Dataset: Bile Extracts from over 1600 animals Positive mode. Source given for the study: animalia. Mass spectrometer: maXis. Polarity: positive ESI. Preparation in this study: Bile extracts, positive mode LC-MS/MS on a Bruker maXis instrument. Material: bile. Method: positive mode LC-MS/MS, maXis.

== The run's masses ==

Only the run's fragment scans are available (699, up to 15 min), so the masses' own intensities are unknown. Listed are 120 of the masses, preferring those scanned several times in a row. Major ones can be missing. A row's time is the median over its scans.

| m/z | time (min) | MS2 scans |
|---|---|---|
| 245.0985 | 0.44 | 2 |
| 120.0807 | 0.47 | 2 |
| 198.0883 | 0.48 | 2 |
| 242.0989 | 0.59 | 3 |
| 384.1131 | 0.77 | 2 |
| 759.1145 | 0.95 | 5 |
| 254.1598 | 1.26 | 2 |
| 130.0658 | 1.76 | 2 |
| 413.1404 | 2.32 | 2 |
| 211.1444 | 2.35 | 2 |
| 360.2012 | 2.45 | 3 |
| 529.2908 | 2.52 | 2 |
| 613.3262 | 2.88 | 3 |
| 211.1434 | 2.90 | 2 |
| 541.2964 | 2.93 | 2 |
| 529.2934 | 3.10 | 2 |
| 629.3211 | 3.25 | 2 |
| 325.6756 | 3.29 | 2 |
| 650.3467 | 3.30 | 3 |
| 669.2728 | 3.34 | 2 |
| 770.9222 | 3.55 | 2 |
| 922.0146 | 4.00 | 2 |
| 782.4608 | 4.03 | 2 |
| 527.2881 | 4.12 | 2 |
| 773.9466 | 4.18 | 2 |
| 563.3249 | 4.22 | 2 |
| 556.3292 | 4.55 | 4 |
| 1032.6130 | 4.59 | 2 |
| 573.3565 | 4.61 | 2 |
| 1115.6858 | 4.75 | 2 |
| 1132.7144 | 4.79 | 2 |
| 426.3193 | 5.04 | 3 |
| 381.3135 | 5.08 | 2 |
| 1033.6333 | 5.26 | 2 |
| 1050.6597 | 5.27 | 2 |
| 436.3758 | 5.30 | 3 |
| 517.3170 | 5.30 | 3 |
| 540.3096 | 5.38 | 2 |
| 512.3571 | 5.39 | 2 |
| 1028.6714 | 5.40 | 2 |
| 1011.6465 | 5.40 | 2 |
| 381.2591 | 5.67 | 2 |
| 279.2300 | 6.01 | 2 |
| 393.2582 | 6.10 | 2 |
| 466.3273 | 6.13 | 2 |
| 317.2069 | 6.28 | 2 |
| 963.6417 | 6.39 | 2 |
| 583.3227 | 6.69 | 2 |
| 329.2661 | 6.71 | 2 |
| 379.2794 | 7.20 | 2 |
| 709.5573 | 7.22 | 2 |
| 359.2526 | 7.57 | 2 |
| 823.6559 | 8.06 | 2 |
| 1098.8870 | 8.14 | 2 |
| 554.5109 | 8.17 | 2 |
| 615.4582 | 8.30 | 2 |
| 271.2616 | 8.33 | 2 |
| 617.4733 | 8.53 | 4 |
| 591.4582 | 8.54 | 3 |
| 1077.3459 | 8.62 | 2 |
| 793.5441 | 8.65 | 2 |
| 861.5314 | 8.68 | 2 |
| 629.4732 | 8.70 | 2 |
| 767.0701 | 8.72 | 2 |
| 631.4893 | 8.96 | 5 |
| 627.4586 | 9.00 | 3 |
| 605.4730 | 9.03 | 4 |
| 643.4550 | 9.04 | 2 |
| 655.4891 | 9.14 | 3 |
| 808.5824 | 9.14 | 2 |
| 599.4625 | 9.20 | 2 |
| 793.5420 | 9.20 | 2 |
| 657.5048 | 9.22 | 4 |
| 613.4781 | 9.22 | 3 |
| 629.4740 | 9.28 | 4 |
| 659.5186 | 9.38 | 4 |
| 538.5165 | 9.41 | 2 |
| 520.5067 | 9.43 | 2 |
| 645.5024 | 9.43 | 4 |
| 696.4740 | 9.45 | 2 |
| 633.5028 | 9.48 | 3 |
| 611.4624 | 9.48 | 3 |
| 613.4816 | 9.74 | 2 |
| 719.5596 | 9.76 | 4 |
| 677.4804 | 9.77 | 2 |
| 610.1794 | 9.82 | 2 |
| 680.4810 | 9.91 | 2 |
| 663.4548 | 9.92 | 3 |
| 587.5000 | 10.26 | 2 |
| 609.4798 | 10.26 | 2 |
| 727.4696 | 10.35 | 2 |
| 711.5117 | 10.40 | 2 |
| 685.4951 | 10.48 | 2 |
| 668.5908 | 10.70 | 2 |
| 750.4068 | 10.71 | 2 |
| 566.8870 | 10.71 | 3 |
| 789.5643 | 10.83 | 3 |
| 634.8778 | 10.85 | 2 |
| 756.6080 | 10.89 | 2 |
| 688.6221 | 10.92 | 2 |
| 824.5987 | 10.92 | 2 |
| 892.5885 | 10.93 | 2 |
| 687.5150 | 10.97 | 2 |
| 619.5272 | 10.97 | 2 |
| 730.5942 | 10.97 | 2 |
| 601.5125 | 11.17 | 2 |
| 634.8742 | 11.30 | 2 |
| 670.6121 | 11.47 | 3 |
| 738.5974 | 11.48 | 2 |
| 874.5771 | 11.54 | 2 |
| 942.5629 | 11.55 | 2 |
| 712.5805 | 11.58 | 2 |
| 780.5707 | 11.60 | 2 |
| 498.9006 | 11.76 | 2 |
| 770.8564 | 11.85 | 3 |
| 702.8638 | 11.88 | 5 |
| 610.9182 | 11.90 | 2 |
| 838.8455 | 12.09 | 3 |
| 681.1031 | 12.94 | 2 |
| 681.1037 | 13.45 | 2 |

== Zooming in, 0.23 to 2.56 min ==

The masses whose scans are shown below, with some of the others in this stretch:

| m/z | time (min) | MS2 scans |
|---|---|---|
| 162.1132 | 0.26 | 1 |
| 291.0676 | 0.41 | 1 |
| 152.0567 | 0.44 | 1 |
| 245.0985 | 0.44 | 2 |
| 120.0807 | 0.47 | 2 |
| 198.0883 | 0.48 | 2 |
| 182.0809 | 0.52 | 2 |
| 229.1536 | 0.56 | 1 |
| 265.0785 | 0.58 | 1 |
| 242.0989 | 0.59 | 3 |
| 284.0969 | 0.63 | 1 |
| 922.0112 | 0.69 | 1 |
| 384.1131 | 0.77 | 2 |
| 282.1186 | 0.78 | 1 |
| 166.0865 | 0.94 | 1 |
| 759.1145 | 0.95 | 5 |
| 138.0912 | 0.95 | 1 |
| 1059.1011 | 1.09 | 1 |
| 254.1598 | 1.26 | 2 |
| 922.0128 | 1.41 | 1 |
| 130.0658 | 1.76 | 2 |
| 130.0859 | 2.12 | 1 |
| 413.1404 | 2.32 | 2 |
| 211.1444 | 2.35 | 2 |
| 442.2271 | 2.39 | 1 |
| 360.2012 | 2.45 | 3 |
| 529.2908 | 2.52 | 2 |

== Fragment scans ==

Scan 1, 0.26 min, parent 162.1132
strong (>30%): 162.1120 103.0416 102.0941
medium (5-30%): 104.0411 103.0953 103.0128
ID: Tentative composition C7H16NO3+. A better scan would help confirm this. Much of the strong signal is not assigned to this ion.

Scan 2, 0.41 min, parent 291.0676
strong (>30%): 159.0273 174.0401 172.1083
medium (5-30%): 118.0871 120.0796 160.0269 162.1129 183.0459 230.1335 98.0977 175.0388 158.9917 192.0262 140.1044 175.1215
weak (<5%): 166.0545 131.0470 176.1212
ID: Likely Inosine, O=c1nc[nH]c2c1ncn2C1OC(CO)C(O)C1O (C10H12N4O5, [M+Na]+). Class: Purine nucleosides. Another ion of the same compound would help confirm this.
Peaks: 192.0262: C7H7NNaO4+ (C3H5N3O lost); 174.0401: C6H8NO5+; 159.0273: C5H4N4NaO+; 158.9917: C4N4NaO2+; 131.0470: C7H8NaO+

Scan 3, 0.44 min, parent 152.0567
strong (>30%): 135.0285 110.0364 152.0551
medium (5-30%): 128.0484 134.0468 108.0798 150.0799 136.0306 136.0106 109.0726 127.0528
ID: The ion is C5H6N5O+. A better scan would help confirm this.
Peaks: 152.0551: C5H6N5O+ (precursor); 135.0285: C5H3N4O+ (NH3 lost); 134.0468: C5H4N5+ (H2O lost); 110.0364: C4H4N3O+ (CH2N2 lost)

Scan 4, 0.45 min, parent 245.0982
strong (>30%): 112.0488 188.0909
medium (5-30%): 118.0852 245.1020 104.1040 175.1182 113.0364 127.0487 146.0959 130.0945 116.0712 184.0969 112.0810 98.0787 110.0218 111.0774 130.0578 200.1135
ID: Fragments with one fitting formula: 116.0712 C5H10NO2+, 112.0488 C4H6N3O+.

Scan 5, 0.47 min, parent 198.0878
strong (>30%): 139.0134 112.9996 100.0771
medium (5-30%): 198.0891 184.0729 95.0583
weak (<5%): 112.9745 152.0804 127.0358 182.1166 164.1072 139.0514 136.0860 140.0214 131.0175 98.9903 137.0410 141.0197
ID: Precursor loses C3H9N to 139.0134. Ranked ion formulas (unconfirmed): C8H12N3O3+, score 0.67. If right, neutral C8H11N3O3, [M+H]+. If C8H12N3O3+: peaks explained: 152.0804 C7H10N3O+, 139.0134 C5H3N2O3+, 112.9996 C3HN2O3+, 100.0771 C5H10NO+.

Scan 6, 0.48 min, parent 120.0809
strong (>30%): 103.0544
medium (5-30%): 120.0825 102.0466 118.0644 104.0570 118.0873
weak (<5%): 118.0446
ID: The ion is C8H10N+.
Peaks: 103.0544: C8H7+ (NH3 lost)

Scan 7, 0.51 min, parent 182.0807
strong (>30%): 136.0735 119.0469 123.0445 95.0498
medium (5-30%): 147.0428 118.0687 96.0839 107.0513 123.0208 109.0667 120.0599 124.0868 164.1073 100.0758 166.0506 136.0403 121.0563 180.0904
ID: The ion is C9H12NO3+. A better scan would help confirm this.

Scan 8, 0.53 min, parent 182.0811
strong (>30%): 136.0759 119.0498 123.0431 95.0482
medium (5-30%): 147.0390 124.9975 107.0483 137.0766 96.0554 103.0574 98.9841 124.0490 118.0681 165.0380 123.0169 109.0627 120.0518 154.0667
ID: C9H11NO3, [M+H]+: Tyrosine or an isomer (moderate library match). NC(Cc1ccc(O)cc1)C(=O)O The isomer o-Tyrosine (NC(Cc1ccccc1O)C(=O)O) fits about as well.
Peaks: 136.0759: C8H10NO+ (CH2O2 lost); 123.0431: C7H7O2+ (C2H5NO lost); 119.0498: C8H7O+ (CH5NO2 lost); 95.0482: C6H7O+ (C3H5NO2 lost)

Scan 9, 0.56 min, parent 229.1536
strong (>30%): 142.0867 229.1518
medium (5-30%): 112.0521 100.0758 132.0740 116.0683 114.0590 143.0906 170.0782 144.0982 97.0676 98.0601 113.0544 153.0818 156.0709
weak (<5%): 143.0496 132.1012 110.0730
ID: Likely Tmap, CC(C(=O)N1CCCC1C(=O)[O-])[N+](C)(C)C (C11H21N2O3, [M]+). A better scan would help confirm this.
Peaks: 229.1518: C11H21N2O3+ (precursor); 142.0867: C7H12NO2+ (C4H9NO lost); 132.1012: C6H14NO2+ (C5H7NO lost); 100.0758: C5H10NO+; 98.0601: C5H8NO+
Chance of each structure for C11H20N2O3 [M]+: Tmap, CC(C(=O)N1CCCC1C(=O)[O-])[N+](C)(C)C (0.73); other (0.27)

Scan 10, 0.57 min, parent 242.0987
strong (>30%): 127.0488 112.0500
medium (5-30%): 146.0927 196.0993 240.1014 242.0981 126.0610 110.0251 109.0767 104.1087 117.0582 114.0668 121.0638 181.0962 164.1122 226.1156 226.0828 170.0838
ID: Tentative composition C11H16NO5+. Another ion of the same compound would help confirm this.

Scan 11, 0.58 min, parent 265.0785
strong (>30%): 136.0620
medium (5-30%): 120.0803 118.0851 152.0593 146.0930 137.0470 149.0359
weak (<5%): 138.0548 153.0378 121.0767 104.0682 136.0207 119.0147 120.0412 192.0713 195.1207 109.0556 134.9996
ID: Ion C10H14N2NaO5+, likely [M+Na]+ of C10H14N2O5; structure open. Another ion of the same compound would help confirm this.
Peaks: 149.0359: C7H5N2O2+; 146.0930: C8H13NNa+; 138.0548: C7H8NO2+; 136.0620: C4H10NO4+; 120.0803: C8H10N+; 118.0851: C5H12NO2+

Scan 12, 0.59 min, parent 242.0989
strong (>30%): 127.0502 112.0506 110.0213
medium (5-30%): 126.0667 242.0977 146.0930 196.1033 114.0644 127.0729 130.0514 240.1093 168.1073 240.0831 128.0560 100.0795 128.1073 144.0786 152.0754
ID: Fragments with one fitting formula: 114.0644 C4H8N3O+.

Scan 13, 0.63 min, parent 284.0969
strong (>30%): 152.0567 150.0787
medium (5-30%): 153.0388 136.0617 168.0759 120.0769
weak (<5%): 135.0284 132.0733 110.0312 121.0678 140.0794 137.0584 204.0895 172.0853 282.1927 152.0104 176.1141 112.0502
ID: Tentatively Guanosine, Nc1nc2c(ncn2C2OC(CO)C(O)C2O)c(=O)[nH]1 or a related isomer (C10H13N5O5, [M+H]+).
Peaks: 168.0759: C7H10N3O2+; 153.0388: C5H5N4O2+; 152.0567: C5H6N5O+; 120.0769: C3H10N3O2+
Chance of each structure for C10H13N5O5 [M+H]+: Guanosine, Nc1nc2c(ncn2C2OC(CO)C(O)C2O)c(=O)[nH]1 (0.15); other (0.85)

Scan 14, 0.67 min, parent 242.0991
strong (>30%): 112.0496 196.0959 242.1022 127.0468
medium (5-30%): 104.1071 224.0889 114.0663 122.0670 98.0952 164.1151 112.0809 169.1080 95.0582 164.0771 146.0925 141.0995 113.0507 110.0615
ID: [M+Na]+ of C9H17NO5; best candidate, uncertain: pantothenic acid, CC(C)(CO)C(O)C(=O)NCCC(=O)O. Another ion of the same compound would help confirm this.
Peaks: 242.1022: C9H17NNaO5+ (precursor); 224.0889: C9H15NNaO4+ (H2O lost); 196.0959: C8H15NNaO3+ (CH2O2 lost); 146.0925: C8H13NNa+ (CH4O5 lost); 110.0615: C6H8NO+; 104.1071: C5H14NO+; 98.0952: C6H12N+

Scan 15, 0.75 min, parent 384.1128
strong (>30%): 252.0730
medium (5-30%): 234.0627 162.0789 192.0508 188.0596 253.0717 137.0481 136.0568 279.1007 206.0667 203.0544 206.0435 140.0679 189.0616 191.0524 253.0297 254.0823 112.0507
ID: C14H17N5O8, [M+H]+: S-N6-succinyladenosine or an isomer (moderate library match). O=C(O)CC(Nc1ncnc2c1ncn2C1OC(CO)C(O)C1O)C(=O)O.
Peaks: 252.0730: C9H10N5O4+

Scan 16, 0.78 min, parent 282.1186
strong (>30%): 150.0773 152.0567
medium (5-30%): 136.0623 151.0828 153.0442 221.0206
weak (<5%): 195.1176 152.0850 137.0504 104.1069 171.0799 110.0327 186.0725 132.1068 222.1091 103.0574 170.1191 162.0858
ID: The ion is C11H16N5O4+.
Peaks: 152.0567: C5H6N5O+; 150.0773: C6H8N5+; 136.0623: C5H6N5+

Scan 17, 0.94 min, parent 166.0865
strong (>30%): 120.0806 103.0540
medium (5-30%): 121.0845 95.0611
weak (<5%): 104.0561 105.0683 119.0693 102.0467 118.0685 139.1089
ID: C9H11NO2, seen as [M+H]+; assigned to Phenylalanine, NC(Cc1ccccc1)C(=O)O.
Peaks: 120.0806: C8H10N+ phenylalanine immonium; 103.0540: C8H7+ (CH5NO2 lost)
Chance of each structure for C9H11NO2 [M+H]+: Phenylalanine, NC(Cc1ccccc1)C(=O)O (0.91); other (0.09)

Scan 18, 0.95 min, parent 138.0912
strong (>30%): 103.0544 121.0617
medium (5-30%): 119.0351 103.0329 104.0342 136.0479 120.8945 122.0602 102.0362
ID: Precursor loses H2O + NH3 to 103.0544.

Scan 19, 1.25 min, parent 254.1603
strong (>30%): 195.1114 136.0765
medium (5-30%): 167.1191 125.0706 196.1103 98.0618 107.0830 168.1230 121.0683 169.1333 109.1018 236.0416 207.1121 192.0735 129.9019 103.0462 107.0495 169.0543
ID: Tentatively Verpacamide A, NC(N)=NCCCC1NC(=O)C2CCCN2C1=O or a related isomer (C11H19N5O2, [M+H]+).
Peaks: 195.1114: C10H15N2O2+ (CH5N3 lost); 169.1333: C9H17N2O+ (C2H3N3O lost); 167.1191: C9H15N2O+ (C2H5N3O lost); 136.0765: C8H10NO+; 125.0706: C6H9N2O+; 109.1018: C8H13+; 107.0830: C3H11N2O2+; 107.0495: C7H7O+

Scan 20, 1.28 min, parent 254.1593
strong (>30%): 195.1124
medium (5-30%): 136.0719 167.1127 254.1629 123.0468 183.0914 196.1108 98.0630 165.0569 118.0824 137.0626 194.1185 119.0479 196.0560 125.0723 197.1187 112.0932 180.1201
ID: Tentatively Verpacamide A, NC(N)=NCCCC1NC(=O)C2CCCN2C1=O or a related isomer (C11H19N5O2, [M+H]+). A better scan would help confirm this.
Peaks: 254.1629: C11H20N5O2+ (precursor); 195.1124: C10H15N2O2+ (CH5N3 lost); 125.0723: C6H9N2O+

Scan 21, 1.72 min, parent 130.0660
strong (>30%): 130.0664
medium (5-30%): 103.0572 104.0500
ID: The ion is C9H8N+. A better scan would help confirm this.

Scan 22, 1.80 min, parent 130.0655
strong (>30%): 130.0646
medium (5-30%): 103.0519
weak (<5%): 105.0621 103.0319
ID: The ion is C9H8N+. A better scan would help confirm this.

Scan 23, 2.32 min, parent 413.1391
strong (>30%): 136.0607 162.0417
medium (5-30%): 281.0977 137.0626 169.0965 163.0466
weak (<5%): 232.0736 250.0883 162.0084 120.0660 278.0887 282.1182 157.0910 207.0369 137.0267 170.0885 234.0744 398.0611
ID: Formula C15H20N6O8, ion [M+H]+. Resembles N6-Threonylcarbamoyladenosine (CC(O)C(NC(=O)Nc1ncnc2c1ncn2C1OC(CO)C(O)C1O)C(=O)O) but not peak for peak; possibly an isomer.
Peaks: 162.0417: C6H4N5O+; 120.0660: C4H10NO3+

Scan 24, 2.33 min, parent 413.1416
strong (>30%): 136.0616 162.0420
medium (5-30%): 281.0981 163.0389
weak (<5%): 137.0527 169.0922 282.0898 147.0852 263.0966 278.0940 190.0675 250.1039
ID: Likely N6-Threonylcarbamoyladenosine, CC(O)C(NC(=O)Nc1ncnc2c1ncn2C1OC(CO)C(O)C1O)C(=O)O (C15H20N6O8, [M+H]+).
Peaks: 163.0389: C9H7O3+
Chance of each structure for C15H20N6O8 [M+H]+: N6-Threonylcarbamoyladenosine, CC(O)C(NC(=O)Nc1ncnc2c1ncn2C1OC(CO)C(O)C1O)C(=O)O (0.73); other (0.27)

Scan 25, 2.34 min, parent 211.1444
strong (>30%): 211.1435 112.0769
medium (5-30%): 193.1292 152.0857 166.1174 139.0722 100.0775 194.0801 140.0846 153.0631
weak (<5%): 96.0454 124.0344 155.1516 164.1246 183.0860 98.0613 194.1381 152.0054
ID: Tentative composition C11H19N2O2+. A better scan would help confirm this.

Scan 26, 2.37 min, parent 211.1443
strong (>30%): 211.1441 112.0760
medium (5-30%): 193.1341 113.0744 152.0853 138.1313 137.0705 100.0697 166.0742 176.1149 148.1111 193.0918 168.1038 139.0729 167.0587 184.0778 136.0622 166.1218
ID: Tentative composition C11H19N2O2+.
Peaks: 211.1441: C11H19N2O2+ (precursor); 193.1341: C11H17N2O+ (H2O lost); 166.1218: C10H16NO+ (CH3NO lost); 148.1111: C10H14N+ (CH5NO2 lost); 137.0705: C7H9N2O+ (C4H10O lost); 112.0760: C6H10NO+ (C5H9NO lost)

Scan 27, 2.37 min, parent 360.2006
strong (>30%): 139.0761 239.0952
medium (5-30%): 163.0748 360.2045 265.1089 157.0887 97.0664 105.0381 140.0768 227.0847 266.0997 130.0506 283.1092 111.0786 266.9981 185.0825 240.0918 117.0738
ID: Ion C17H30NO7+, likely [M+H]+ of C17H29NO7; structure open.
Peaks: 360.2045: C17H30NO7+ (precursor); 265.1089: C14H17O5+; 163.0748: C10H11O2+; 139.0761: C8H11O2+; 130.0506: C5H8NO3+; 111.0786: C7H11O+; 97.0664: C6H9O+

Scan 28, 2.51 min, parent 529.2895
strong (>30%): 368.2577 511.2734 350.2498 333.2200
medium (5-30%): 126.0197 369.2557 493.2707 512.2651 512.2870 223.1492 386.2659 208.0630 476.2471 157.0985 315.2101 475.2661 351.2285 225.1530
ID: Precursor loses NH3 to 512.2651, 2 H2O to 493.2707.

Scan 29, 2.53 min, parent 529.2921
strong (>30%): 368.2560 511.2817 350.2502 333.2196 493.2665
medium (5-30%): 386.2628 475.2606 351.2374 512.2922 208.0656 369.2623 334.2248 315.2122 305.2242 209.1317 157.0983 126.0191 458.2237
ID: Precursor loses H2O to 511.2817, 3 H2O to 475.2606. Fragments with one fitting formula: 126.0191 C5H4NO3+. Ranked ion formulas (unconfirmed): C29H41N2O7+, score 0.17.

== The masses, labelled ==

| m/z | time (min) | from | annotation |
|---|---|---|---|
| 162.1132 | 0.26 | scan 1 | tentatively C7H16NO3+ (the spectrum may be mixed) |
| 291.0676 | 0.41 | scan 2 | likely Inosine, C10H12N4O5 [M+Na]+ |
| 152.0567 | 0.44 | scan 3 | probably C5H6N5O+ |
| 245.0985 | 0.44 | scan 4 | unknown |
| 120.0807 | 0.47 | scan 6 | C8H10N+ |
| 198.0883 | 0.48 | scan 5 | unknown |
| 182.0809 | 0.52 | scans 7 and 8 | tentatively Tyrosine or an isomer, C9H11NO3 [M+H]+ |
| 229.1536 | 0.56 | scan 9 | likely Tmap, C11H21N2O3 [M]+ |
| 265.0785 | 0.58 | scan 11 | probably C10H14N2O5 [M+Na]+ |
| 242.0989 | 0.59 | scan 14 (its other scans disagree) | tentatively pantothenic acid, C9H17NO5 [M+Na]+ |
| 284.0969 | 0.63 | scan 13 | tentatively Guanosine or an isomer, C10H13N5O5 [M+H]+ |
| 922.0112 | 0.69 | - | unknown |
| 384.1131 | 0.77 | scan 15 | tentatively S-N6-succinyladenosine or an isomer, C14H17N5O8 [M+H]+ |
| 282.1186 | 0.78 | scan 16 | C11H16N5O4+ |
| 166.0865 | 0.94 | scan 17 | Phenylalanine, C9H11NO2 [M+H]+ |
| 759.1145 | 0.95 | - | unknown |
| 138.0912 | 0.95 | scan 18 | unknown |
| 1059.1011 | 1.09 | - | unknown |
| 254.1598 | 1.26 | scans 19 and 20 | tentatively Verpacamide A or an isomer, C11H19N5O2 [M+H]+ |
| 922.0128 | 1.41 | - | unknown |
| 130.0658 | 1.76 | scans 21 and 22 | probably C9H8N+ |
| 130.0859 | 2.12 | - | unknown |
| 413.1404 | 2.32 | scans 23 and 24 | likely N6-Threonylcarbamoyladenosine, C15H20N6O8 [M+H]+ |
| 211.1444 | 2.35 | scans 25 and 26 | tentatively C11H19N2O2+ |
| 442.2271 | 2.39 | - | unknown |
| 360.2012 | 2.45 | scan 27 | probably C17H29NO7 [M+H]+ |
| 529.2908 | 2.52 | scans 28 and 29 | unknown |